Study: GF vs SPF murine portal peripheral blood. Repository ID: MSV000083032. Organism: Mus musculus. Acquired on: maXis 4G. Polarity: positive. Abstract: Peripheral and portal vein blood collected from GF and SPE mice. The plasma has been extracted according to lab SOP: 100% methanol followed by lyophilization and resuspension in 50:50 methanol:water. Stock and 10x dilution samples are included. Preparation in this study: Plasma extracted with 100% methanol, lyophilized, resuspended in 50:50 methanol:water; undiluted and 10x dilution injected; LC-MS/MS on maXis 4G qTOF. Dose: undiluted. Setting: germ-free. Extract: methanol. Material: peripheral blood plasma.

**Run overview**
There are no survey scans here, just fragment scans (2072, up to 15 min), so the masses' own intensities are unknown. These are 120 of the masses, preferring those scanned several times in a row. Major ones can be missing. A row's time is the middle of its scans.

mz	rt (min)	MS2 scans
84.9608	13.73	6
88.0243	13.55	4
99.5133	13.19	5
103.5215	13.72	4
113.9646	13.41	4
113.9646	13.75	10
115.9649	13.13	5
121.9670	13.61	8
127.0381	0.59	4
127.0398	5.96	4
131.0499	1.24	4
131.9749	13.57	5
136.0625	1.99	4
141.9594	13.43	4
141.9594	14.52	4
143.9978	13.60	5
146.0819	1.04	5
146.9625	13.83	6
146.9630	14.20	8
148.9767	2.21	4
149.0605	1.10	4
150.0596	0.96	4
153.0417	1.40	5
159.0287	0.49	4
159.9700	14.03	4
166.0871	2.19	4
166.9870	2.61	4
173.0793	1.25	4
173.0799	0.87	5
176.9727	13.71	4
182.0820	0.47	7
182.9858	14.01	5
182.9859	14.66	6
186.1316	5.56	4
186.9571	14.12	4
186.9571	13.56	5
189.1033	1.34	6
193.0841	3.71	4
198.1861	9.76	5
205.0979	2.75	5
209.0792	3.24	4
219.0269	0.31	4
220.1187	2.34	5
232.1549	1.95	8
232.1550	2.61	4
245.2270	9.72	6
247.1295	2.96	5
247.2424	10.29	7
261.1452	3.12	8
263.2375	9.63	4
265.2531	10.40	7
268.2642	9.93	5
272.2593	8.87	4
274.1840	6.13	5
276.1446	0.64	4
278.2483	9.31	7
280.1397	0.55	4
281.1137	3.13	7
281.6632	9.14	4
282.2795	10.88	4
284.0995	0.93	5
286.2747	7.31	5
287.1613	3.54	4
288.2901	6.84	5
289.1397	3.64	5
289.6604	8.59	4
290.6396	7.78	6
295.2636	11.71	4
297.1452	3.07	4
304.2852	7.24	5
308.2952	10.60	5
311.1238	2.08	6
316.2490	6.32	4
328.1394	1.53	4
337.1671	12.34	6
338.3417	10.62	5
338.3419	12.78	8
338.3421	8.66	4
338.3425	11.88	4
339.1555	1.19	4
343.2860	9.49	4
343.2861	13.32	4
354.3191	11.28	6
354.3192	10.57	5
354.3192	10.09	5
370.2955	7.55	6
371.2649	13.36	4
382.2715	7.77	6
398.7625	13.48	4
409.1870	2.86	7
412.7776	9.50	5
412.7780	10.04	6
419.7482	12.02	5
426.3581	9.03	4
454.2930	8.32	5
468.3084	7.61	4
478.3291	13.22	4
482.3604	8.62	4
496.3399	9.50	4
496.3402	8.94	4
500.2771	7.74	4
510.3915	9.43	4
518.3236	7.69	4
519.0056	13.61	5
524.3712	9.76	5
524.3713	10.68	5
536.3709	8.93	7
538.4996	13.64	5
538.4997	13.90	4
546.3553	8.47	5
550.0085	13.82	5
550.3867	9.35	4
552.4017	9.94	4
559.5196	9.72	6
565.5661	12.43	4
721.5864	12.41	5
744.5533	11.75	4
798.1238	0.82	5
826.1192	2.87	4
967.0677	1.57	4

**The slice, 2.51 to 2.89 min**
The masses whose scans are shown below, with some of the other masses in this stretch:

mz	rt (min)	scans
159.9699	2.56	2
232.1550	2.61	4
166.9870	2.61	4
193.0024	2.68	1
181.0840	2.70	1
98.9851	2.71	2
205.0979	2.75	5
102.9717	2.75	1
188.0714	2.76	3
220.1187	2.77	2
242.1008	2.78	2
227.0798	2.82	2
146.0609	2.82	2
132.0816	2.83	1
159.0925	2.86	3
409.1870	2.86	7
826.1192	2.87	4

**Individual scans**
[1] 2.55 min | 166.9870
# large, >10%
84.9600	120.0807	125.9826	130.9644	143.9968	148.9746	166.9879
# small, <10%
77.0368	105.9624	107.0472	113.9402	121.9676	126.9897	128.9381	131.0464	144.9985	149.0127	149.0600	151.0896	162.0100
Likely inorganic or metal-containing ion.

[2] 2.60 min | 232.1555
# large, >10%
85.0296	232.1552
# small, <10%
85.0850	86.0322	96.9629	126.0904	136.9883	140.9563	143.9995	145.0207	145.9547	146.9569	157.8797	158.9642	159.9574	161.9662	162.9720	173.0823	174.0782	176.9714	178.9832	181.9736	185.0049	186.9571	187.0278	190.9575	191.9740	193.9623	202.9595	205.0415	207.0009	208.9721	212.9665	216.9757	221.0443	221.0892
Ion formula C11H22NO4+; adduct and structure open. This scan alone may not settle the call.

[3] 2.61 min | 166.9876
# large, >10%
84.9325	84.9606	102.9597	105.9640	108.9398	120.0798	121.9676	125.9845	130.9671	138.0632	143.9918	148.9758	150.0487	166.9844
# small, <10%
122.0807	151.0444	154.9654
Likely inorganic or metal-containing ion.

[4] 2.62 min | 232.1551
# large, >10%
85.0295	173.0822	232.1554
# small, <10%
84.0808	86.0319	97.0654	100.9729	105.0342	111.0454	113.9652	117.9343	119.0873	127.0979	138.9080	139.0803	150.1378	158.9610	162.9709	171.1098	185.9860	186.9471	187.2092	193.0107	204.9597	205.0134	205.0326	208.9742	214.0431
Tentative composition C11H22NO4+.

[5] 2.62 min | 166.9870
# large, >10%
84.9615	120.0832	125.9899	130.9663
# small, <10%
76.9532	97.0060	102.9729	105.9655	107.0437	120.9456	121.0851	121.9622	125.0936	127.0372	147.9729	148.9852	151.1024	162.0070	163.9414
Likely inorganic or metal-containing ion.

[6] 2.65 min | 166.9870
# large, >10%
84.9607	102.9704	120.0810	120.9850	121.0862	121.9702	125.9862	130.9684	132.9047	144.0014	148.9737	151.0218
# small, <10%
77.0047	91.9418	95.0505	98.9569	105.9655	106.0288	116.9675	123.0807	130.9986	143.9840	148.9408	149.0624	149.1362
Likely inorganic or metal-containing ion.

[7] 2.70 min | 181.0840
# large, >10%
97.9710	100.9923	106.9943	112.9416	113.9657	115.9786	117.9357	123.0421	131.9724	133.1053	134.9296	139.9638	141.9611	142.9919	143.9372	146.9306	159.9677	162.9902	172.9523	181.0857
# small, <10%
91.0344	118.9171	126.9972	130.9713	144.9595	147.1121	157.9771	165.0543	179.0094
Likely inorganic or metal-containing ion. This scan alone may not settle the call.

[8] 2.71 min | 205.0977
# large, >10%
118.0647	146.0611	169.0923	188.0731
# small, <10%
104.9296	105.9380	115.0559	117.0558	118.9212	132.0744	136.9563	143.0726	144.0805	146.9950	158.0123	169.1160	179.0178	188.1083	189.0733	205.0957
Likely formula C11H12N2O2 ([M+H]+, ion C11H13N2O2+).

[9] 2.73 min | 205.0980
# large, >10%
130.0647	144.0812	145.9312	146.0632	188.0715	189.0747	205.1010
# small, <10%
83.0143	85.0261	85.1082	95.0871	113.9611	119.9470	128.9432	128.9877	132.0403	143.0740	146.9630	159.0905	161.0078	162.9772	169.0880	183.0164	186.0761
Likely formula C11H12N2O2 ([M+H]+, ion C11H13N2O2+). This scan alone may not settle the call.

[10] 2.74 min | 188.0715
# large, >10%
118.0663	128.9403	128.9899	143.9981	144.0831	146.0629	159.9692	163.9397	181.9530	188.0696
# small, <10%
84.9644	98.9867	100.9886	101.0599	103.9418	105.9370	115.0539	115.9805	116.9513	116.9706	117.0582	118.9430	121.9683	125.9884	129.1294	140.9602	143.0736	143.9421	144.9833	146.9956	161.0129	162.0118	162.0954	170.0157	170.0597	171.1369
Comes out with scan 8, and the two masses fit one molecule, C11H12N2O2, as [M+H]+ there and [M+H-NH3]+ here. Going by this scan only: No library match. No formula scored well. Neutral losses: C2H2O to 146.0629, CO2 to 144.0831. By mass alone: 118.0663 C8H8N+.

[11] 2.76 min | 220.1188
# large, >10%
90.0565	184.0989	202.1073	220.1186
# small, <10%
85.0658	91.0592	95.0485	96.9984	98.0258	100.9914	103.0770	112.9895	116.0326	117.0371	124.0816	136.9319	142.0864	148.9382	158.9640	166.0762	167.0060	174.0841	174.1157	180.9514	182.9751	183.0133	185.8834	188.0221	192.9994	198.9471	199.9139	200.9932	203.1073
[M+H]+ of C9H17NO5, probably pantothenic acid, CC(C)(CO)C(O)C(=O)NCCC(=O)O. Likely class: Organooxygen compounds. This scan alone may not settle the call.
Chance of each structure for C9H17NO5 [M+H]+:
  pantothenic acid, CC(C)(CO)C(O)C(=O)NCCC(=O)O 83%
  not listed 17%

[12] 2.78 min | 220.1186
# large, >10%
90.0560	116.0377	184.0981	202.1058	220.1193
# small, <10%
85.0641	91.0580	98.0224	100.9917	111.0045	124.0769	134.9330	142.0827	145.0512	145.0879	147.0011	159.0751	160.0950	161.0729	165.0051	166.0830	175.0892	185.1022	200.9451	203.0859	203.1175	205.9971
[M+H]+ of C9H17NO5, probably pantothenic acid, CC(C)(CO)C(O)C(=O)NCCC(=O)O. This scan alone may not settle the call.
Chance of each structure for C9H17NO5 [M+H]+:
  pantothenic acid, CC(C)(CO)C(O)C(=O)NCCC(=O)O 84%
  not listed 16%

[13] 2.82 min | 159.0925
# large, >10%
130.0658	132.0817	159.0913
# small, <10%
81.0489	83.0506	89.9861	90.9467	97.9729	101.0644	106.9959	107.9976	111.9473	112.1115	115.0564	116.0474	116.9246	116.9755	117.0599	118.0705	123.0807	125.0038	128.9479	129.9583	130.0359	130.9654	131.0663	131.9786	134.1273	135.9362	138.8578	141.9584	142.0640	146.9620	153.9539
Ion formula C10H11N2+; adduct and structure open. This scan alone may not settle the call.
Chance of each structure:
  1,2,3,4-tetrahydropyrrolo[2,3-b]indole, c1ccc2c3c([nH]c2c1)NCC3 as [M+H]+ 17%
  2-amino-1-(1H-indol-3-yl)ethanol, NCC(O)c1c[nH]c2ccccc12 as [M+H-H2O]+ 3%
  not listed 80%

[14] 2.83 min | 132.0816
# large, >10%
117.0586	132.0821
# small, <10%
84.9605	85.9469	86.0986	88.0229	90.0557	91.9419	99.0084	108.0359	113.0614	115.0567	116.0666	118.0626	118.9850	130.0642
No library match. No formula scored well.

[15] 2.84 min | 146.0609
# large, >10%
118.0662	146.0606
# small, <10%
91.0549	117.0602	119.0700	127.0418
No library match. No formula scored well. Neutral losses: CO to 118.0662. By mass alone: 118.0662 C8H8N+, 91.0549 C7H7+.

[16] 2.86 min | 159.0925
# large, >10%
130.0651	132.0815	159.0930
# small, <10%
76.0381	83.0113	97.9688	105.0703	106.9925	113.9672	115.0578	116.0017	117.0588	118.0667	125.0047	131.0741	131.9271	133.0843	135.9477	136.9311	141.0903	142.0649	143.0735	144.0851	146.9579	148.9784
Tentative composition C10H11N2+. This scan alone may not settle the call.
Chance of each structure:
  1,2,3,4-tetrahydropyrrolo[2,3-b]indole, c1ccc2c3c([nH]c2c1)NCC3 as [M+H]+ 15%
  2-amino-1-(1H-indol-3-yl)ethanol, NCC(O)c1c[nH]c2ccccc12 as [M+H-H2O]+ 3%
  not listed 82%

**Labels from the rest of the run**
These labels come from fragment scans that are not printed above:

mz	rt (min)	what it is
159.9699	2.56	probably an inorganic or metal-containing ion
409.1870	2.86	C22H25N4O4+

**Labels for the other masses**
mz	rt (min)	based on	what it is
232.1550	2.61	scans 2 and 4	probably C11H22NO4+
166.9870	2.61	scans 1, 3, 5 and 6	probably an inorganic or metal-containing ion
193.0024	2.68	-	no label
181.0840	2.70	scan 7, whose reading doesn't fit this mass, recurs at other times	no label (perhaps background, or a peak's tail)
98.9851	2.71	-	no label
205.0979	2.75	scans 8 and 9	probably C11H12N2O2 [M+H]+
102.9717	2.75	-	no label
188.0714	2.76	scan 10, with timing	probably [M+H-NH3]+ of the molecule that gives 205.0979 (C11H12N2O2)
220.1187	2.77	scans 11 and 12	likely pantothenic acid, C9H17NO5 [M+H]+
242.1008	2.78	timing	probably [M+Na]+ of the molecule that gives 220.1187 (likely pantothenic acid)
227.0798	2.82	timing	probably [M+Na]+ of the molecule that gives 205.0979 (C11H12N2O2)
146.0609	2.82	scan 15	no label
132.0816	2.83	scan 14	no label
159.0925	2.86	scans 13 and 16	probably C10H11N2+
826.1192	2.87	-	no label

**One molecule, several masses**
- At 2.75 min, 3 masses probably come from one molecule, C11H12N2O2: 205.0979 [M+H]+, 227.0798 [M+Na]+ and 188.0714 [M+H-NH3]+.
- At 2.77 min, 2 masses probably come from one molecule, likely pantothenic acid (C9H17NO5): 220.1187 [M+H]+ and 242.1008 [M+Na]+.